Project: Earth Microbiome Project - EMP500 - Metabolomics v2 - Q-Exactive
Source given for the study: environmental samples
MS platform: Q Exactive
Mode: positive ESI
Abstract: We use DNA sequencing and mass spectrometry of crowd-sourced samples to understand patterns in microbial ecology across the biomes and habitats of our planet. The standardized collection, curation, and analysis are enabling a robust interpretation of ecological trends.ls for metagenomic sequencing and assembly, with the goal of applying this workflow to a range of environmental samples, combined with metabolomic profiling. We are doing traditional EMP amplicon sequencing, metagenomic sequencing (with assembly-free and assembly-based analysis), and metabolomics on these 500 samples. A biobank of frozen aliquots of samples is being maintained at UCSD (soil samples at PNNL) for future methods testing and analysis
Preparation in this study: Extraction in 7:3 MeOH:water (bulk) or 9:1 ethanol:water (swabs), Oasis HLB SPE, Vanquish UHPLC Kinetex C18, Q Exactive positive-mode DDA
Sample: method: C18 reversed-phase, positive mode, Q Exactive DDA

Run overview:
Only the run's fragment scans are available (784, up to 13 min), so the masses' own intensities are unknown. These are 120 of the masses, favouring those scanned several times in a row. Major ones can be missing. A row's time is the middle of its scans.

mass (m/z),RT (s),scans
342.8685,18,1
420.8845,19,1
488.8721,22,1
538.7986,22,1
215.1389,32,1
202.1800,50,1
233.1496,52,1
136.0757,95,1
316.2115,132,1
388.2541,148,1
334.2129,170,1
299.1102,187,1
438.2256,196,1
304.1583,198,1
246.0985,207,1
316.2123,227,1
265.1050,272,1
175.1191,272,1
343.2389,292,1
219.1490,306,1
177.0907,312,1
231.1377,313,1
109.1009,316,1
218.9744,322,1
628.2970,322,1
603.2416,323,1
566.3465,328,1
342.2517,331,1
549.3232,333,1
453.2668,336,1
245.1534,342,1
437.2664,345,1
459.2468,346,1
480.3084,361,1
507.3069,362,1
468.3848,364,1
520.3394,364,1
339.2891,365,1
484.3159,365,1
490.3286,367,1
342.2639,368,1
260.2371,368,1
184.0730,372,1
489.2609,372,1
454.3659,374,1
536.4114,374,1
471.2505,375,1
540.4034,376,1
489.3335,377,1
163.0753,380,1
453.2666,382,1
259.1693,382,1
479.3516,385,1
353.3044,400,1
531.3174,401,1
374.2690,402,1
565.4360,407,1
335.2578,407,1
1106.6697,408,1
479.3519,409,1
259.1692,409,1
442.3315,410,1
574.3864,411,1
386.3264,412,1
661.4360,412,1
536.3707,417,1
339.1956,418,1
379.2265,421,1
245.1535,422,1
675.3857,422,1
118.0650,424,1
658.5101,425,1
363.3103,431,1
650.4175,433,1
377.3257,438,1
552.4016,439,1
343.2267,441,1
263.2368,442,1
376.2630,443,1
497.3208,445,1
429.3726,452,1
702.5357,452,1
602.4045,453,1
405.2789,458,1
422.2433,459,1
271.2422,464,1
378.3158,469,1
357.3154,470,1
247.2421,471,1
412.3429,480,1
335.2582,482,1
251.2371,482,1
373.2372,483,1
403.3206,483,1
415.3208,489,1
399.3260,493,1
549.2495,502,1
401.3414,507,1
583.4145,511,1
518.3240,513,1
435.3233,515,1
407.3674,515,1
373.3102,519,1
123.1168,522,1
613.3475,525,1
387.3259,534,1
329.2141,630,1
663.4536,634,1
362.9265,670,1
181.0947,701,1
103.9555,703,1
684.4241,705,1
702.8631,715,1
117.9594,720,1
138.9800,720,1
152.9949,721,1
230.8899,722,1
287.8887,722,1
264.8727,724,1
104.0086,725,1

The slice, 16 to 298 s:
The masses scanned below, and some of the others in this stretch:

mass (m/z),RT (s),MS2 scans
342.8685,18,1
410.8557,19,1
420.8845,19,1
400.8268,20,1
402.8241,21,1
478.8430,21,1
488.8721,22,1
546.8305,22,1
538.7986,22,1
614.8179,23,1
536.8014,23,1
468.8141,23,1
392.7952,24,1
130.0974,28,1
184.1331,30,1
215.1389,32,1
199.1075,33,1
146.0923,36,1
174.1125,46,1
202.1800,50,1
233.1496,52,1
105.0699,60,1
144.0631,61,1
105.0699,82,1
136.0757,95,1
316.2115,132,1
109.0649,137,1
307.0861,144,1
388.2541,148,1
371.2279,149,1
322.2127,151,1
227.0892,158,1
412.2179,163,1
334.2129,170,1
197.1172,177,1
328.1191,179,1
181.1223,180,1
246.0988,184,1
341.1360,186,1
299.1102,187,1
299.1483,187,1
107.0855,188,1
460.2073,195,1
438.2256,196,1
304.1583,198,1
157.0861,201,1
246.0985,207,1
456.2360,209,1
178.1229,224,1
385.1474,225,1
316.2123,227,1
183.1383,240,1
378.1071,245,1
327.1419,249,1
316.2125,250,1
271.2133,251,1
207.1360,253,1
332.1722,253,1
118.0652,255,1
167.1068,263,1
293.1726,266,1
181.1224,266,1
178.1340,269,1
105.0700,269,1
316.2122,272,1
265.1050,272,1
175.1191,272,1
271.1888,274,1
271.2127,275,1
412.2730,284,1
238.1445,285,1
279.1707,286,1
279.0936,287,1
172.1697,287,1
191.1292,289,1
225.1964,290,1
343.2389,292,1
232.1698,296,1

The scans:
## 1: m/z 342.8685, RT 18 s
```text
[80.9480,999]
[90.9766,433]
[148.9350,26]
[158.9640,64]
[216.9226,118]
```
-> Likely inorganic or metal-containing ion.

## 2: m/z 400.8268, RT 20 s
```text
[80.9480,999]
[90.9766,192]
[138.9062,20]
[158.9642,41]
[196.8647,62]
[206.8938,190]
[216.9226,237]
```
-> Likely inorganic or metal-containing ion.

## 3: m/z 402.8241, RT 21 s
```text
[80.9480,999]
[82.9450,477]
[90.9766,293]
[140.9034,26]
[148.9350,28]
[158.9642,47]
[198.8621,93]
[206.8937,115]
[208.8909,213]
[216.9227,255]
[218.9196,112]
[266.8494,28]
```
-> Likely inorganic or metal-containing ion.

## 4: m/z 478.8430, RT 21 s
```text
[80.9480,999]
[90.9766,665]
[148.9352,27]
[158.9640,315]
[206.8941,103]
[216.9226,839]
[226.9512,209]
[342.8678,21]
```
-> Likely inorganic or metal-containing ion.

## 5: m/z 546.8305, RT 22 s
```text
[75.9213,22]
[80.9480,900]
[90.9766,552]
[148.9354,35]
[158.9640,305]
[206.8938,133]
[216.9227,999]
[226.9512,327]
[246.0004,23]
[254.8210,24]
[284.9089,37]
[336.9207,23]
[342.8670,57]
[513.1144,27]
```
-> Likely inorganic or metal-containing ion.

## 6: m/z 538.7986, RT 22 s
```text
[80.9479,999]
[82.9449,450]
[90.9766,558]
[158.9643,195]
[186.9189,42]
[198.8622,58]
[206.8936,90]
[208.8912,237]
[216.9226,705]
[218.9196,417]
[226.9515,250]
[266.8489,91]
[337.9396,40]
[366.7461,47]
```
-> Likely inorganic or metal-containing ion.

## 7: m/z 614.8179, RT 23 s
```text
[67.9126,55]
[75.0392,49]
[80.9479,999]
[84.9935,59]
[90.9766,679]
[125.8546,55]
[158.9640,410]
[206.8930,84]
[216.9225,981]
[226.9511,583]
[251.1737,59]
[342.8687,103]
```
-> Likely inorganic or metal-containing ion.

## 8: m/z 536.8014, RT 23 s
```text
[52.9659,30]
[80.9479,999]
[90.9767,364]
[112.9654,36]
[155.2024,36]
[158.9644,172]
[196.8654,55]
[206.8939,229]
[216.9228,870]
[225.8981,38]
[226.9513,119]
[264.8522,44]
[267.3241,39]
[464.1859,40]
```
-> Likely inorganic or metal-containing ion.

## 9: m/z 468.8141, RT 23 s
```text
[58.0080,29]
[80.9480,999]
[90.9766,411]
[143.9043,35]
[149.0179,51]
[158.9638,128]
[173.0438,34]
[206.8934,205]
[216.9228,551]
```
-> Likely inorganic or metal-containing ion.

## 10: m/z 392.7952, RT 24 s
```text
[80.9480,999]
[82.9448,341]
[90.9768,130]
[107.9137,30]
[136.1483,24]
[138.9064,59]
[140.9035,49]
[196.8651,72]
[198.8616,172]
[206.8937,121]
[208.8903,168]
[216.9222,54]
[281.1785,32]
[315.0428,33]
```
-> Likely inorganic or metal-containing ion.

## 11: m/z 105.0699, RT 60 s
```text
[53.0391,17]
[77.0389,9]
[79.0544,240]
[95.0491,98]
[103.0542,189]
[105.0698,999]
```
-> The ion is C8H9+.

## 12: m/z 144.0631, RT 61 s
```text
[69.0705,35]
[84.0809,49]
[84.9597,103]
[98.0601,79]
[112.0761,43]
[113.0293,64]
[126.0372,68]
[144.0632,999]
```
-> Likely inorganic or metal-containing ion. A better scan would help confirm this.

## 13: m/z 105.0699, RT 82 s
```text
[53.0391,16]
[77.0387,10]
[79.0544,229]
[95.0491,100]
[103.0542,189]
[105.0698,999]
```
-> The ion is C8H9+.

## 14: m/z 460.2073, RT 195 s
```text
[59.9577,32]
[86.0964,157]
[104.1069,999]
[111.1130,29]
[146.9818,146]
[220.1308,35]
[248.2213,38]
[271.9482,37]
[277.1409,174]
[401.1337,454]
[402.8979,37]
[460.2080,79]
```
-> Ion C19H36NNaO8P+, likely [M+Na]+ of C19H36NO8P; structure open.
Peak assignments: 460.2080 C19H36NNaO8P+ precursor | 401.1337 C16H27NaO8P+ (C3H9N lost) | 277.1409 C14H22NaO4+ (C5H14NO4P lost) | 146.9818 C2H5NaO4P+ | 104.1069 C5H14NO+ | 86.0964 C5H12N+

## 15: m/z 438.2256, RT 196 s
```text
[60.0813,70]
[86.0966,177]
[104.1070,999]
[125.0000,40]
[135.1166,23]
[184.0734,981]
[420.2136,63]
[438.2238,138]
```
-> Elutes with scan 14, and the two masses fit one molecule, C19H36NO8P, as [M+Na]+ there and [M+H]+ here. That would make the ion C19H37NO8P+.
Peak assignments: 438.2238 C19H37NO8P+ precursor | 420.2136 C19H35NO7P+ (H2O lost) | 184.0734 C5H15NO4P+ | 125.0000 C2H6O4P+ | 104.1070 C5H14NO+ | 86.0966 C5H12N+ | 60.0813 C3H10N+

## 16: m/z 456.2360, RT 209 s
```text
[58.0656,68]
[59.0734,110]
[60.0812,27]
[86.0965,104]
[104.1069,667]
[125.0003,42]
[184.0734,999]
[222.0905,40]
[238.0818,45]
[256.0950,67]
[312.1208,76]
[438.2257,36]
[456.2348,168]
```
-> Ion C19H39NO9P+, likely [M+H]+ of C19H38NO9P; structure open.
Candidates for C19H38NO9P [M+H]+, with the chance of each: CCOC(=O)CCCCCCCC(=O)OCC(O)COP(=O)([O-])OCC[N+](C)(C)C (in silico), p=13% | something else, p=87%
Peak assignments: 456.2348 C19H39NO9P+ precursor | 312.1208 C11H23NO7P+ (C8H16O2 lost) | 256.0950 C8H19NO6P+ | 222.0905 C15H12NO+ | 184.0734 C5H15NO4P+ | 125.0003 C2H6O4P+ | 104.1069 C5H14NO+ | 86.0965 C5H12N+ | 58.0656 C3H8N+

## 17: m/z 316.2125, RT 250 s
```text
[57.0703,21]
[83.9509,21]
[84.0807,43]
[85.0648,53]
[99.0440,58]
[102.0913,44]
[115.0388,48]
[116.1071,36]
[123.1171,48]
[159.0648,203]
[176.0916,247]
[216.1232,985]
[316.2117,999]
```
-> [M+H]+ of C16H29NO5; best candidate, uncertain: COC(=O)CCC(=O)OCCN1C(C)(C)CC(O)CC1(C)C.
Candidates for C16H29NO5 [M+H]+, with the chance of each: COC(=O)CCC(=O)OCCN1C(C)(C)CC(O)CC1(C)C, p=66% | C=C(CC(=O)OC)OOCCN1C(C)(C)CC(O)CC1(C)C, p=6% | COC(=O)CCC(=O)OCCN1C(C)(C)CCC(O)C1(C)C, p=3% | something else, p=25%
Peak assignments: 316.2117 C16H30NO5+ precursor | 216.1232 C10H18NO4+ (C6H12O lost) | 176.0916 C7H14NO4+ (C9H16O lost) | 159.0648 C7H11O4+ (C9H19NO lost) | 123.1171 C9H15+ (C7H15NO5 lost) | 115.0388 C5H7O3+ | 102.0913 C5H12NO+ | 99.0440 C5H7O2+ | 85.0648 C5H9O+ | 84.0807 C5H10N+

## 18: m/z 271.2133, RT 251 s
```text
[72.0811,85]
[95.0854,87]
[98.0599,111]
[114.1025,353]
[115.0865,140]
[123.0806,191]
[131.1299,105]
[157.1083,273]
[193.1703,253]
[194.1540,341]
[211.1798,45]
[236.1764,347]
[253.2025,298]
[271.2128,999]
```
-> Ion C13H27N4O2+, likely [M+H]+ of C13H26N4O2; structure open.
Peak assignments: 271.2128 C13H27N4O2+ precursor | 253.2025 C13H25N4O+ (H2O lost) | 236.1764 C13H22N3O+ (H2O + NH3 lost) | 211.1798 C12H23N2O+ (CH4N2O lost) | 194.1540 C12H20NO+ (CH7N3O lost) | 193.1703 C12H21N2+ (CH6N2O2 lost) | 157.1083 C6H13N4O+ (C7H14O lost) | 131.1299 C5H15N4+ (C8H12O2 lost) | 123.0806 C8H11O+ (C5H16N4O lost) | 115.0865 C5H11N2O+ (C8H16N2O lost) | 114.1025 C5H12N3+ (C8H15NO2 lost) | 98.0599 C5H8NO+ (C8H19N3O lost) | 95.0854 C7H11+ (C6H16N4O2 lost) | 72.0811 C4H10N+ (C9H17N3O2 lost)

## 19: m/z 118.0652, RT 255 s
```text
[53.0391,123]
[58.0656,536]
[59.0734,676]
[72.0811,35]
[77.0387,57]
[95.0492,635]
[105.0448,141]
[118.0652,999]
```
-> The ion is C8H8N+.

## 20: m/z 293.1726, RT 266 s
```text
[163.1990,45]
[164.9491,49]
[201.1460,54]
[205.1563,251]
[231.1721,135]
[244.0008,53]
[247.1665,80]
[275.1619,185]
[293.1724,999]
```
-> Ion C15H26NaO4+, likely [M+Na]+ of C15H26O4; structure open.
Peak assignments: 293.1724 C15H26NaO4+ precursor | 275.1619 C15H24NaO3+ (H2O lost) | 247.1665 C14H24NaO2+ (CH2O2 lost) | 231.1721 C14H24NaO+ (CH2O3 lost) | 205.1563 C12H22NaO+ (C3H4O3 lost)

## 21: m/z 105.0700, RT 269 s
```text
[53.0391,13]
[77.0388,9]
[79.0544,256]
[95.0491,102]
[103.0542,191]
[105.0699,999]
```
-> The ion is C8H9+.

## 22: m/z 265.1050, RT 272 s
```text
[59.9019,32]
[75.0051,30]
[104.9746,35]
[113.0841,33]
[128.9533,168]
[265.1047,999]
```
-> Ion formula probably C12H18NaO5+. A better scan would help confirm this.

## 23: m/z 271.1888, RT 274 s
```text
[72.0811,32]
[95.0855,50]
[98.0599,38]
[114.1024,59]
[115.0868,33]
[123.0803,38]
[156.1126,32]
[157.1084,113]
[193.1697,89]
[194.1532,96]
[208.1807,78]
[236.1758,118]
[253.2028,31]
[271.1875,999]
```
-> Low-mass fragments fit 157.1084 C6H13N4O+, 156.1126 C7H14N3O+, 123.0803 C8H11O+, 114.1024 C5H12N3+, 95.0855 C7H11+, 72.0811 C4H10N+.

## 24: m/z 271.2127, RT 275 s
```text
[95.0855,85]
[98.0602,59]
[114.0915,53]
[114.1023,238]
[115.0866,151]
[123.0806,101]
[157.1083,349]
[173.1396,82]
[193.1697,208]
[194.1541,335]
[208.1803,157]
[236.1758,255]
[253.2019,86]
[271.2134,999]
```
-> Ion C13H27N4O2+, likely [M+H]+ of C13H26N4O2; structure open.
Peak assignments: 271.2134 C13H27N4O2+ precursor | 253.2019 C13H25N4O+ (H2O lost) | 236.1758 C13H22N3O+ (H2O + NH3 lost) | 208.1803 C12H22N3+ (CH5NO2 lost) | 194.1541 C12H20NO+ (CH7N3O lost) | 193.1697 C12H21N2+ (CH6N2O2 lost) | 173.1396 C7H17N4O+ (C6H10O lost) | 157.1083 C6H13N4O+ (C7H14O lost) | 123.0806 C8H11O+ (C5H16N4O lost) | 115.0866 C5H11N2O+ (C8H16N2O lost) | 114.1023 C5H12N3+ (C8H15NO2 lost) | 114.0915 C6H12NO+ (C7H15N3O lost) | 98.0602 C5H8NO+ (C8H19N3O lost) | 95.0855 C7H11+ (C6H16N4O2 lost)

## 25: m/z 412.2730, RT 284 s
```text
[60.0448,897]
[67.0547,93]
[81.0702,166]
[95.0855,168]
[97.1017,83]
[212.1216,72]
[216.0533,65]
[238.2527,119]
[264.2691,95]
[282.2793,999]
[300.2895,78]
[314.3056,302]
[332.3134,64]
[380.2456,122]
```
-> Neutral losses: CH4O to 380.2456. Low-mass fragments fit 97.1017 C7H13+, 95.0855 C7H11+, 81.0702 C6H9+, 67.0547 C5H7+, 60.0448 C2H6NO+. Ranked ion formulas (unconfirmed): C19H42NO6S+, score 0.21.

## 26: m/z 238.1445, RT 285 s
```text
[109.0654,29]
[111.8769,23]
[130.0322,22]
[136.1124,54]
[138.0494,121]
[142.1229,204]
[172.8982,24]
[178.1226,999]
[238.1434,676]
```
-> Ion formula probably C13H20NO3+. A better scan would help confirm this.
Peak assignments: 238.1434 C13H20NO3+ precursor | 178.1226 C11H16NO+ (C2H4O2 lost) | 142.1229 C8H16NO+ (C5H4O2 lost) | 136.1124 C9H14N+ (C4H6O3 lost)

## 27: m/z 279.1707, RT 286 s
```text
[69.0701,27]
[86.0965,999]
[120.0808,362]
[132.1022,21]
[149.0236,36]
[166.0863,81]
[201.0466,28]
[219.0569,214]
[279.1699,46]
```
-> [M+H]+ of C15H22N2O3; probably H-Leu-Phe-OH, CC(C)CC(N)C(=O)NC(Cc1ccccc1)C(=O)O or a near isomer.
Candidates for C15H22N2O3 [M+H]+, with the chance of each: H-Leu-Phe-OH, CC(C)CC(N)C(=O)NC(Cc1ccccc1)C(=O)O, p=26% | H-Ile-Phe, CCC(C)C(N)C(=O)NC(Cc1ccccc1)C(=O)O, p=6% | something else, p=68%
Peak assignments: 279.1699 C15H23N2O3+ precursor | 166.0863 C9H12NO2+ (C6H11NO lost) | 120.0808 C8H10N+ (C7H13NO3 lost) | 86.0965 C5H12N+ (C10H11NO3 lost)

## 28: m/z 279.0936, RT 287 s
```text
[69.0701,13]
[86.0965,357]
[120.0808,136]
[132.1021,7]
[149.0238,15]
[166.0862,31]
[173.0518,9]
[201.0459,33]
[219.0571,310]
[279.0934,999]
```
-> Low-mass fragments fit 120.0808 C8H10N+, 86.0965 C5H12N+.

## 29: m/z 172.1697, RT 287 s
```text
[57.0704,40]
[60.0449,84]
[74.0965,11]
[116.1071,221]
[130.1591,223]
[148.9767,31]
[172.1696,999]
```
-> [M+H]+ of C10H21NO, probably N,N-Dibutylacetamide, CCCCN(CCCC)C(C)=O.
Candidates for C10H21NO [M+H]+, with the chance of each: N,N-Dibutylacetamide, CCCCN(CCCC)C(C)=O, p=71% | something else, p=29%
Peak assignments: 172.1696 C10H22NO+ precursor | 130.1591 C8H20N+ (C2H2O lost) | 116.1071 C6H14NO+ from *N(CCCC)C(C)=O | 74.0965 C4H12N+ (C6H10O lost) | 60.0449 C2H6NO+ (C8H16 lost) | 57.0704 C4H9+ from *CCCC

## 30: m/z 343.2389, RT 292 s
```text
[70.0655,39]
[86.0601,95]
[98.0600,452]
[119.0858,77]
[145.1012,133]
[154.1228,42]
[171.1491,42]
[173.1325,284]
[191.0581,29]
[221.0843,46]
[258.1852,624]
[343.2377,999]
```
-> Ranked ion formulas (unconfirmed): C21H31N2O2+, score 0.60. The first would be C21H30N2O2 as [M+H]+. If C21H31N2O2+: peaks explained: 258.1852 C17H24NO+, 173.1325 C13H17+, 171.1491 C9H19N2O+, 154.1228 C9H16NO+, 145.1012 C11H13+, 119.0858 C9H11+, 98.0600 C5H8NO+, 86.0601 C4H8NO+, 70.0655 C4H8N+.

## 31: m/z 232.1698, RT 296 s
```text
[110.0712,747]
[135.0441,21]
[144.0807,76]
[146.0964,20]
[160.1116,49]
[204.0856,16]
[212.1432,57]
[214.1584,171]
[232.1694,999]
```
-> Ion formula probably C15H22NO+. Another ion of the same compound would help confirm this.

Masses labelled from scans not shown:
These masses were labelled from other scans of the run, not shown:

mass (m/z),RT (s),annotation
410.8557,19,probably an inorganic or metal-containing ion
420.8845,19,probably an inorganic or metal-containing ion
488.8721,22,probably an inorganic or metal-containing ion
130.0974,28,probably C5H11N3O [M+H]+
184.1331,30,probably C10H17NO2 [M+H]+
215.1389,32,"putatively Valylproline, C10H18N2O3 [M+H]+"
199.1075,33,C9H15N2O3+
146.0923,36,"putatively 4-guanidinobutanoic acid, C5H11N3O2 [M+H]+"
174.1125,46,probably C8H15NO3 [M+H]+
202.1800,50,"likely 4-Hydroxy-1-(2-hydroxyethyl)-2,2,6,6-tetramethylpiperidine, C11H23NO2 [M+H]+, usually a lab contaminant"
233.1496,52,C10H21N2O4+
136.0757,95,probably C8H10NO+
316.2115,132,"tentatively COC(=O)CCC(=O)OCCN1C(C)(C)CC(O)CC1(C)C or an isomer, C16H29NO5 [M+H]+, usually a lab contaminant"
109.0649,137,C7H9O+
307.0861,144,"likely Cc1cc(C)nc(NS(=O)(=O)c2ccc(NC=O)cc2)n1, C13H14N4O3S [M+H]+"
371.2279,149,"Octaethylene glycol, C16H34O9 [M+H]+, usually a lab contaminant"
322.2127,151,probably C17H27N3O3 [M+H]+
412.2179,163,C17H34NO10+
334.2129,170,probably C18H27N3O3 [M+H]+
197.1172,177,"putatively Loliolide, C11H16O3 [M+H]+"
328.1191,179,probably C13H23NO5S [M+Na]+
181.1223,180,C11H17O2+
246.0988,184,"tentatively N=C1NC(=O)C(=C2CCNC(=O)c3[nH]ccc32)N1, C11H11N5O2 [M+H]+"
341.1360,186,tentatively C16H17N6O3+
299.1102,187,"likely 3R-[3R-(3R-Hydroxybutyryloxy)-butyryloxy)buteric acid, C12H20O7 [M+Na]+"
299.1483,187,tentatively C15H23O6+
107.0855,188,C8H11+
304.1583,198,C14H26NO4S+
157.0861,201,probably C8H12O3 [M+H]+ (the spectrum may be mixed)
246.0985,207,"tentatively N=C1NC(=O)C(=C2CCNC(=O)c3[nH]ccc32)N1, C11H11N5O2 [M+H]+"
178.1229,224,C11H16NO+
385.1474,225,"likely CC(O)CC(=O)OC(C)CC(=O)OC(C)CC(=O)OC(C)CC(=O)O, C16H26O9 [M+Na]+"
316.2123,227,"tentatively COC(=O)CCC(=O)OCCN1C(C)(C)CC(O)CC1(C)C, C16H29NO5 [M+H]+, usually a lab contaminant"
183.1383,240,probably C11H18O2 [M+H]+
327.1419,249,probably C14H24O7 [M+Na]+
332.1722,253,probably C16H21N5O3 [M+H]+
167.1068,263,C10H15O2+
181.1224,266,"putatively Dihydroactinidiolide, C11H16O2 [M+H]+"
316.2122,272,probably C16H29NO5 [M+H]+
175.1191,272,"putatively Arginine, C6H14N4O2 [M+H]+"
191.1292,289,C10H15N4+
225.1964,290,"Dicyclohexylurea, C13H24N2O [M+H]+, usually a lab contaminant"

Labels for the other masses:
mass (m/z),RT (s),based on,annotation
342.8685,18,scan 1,probably an inorganic or metal-containing ion
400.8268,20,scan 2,probably an inorganic or metal-containing ion
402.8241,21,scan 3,probably an inorganic or metal-containing ion
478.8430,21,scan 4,probably an inorganic or metal-containing ion
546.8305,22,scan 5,probably an inorganic or metal-containing ion
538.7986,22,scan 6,probably an inorganic or metal-containing ion
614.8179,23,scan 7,probably an inorganic or metal-containing ion
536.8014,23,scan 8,probably an inorganic or metal-containing ion
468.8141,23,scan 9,probably an inorganic or metal-containing ion
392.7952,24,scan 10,probably an inorganic or metal-containing ion
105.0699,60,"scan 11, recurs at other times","probably C8H9+ (perhaps background, or a peak's tail)"
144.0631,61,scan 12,probably an inorganic or metal-containing ion
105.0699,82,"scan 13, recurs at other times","probably C8H9+ (perhaps background, or a peak's tail)"
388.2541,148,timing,"probably [M+NH4]+ of the molecule that gives 371.2279 (Octaethylene glycol), usually a lab contaminant"
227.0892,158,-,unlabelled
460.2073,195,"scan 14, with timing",probably [M+Na]+ of the molecule that gives 438.2256 (C19H36NO8P)
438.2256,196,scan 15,probably C19H36NO8P [M+H]+
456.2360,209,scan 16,probably C19H38NO9P [M+H]+
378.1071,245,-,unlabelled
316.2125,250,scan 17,"tentatively COC(=O)CCC(=O)OCCN1C(C)(C)CC(O)CC1(C)C, C16H29NO5 [M+H]+, usually a lab contaminant"
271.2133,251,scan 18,probably C13H26N4O2 [M+H]+
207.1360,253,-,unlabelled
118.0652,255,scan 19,probably C8H8N+
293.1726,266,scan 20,probably C15H26O4 [M+Na]+
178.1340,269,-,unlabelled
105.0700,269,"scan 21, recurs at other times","probably C8H9+ (perhaps background, or a peak's tail)"
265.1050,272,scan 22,tentatively C12H18NaO5+
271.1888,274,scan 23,unlabelled
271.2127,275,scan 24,probably C13H26N4O2 [M+H]+
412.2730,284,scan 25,unlabelled
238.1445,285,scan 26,tentatively C13H20NO3+
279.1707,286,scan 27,"likely H-Leu-Phe-OH or an isomer, C15H22N2O3 [M+H]+"
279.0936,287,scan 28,unlabelled
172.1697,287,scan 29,"likely N,N-Dibutylacetamide, C10H21NO [M+H]+, usually a lab contaminant"
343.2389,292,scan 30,unlabelled
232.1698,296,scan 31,tentatively C15H22NO+

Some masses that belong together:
- At 149 s, 2 masses probably come from one molecule, Octaethylene glycol (C16H34O9), usually a lab contaminant: 371.2279 [M+H]+ and 388.2541 [M+NH4]+.
- At 196 s, 2 masses probably come from one molecule, C19H36NO8P: 438.2256 [M+H]+ and 460.2073 [M+Na]+.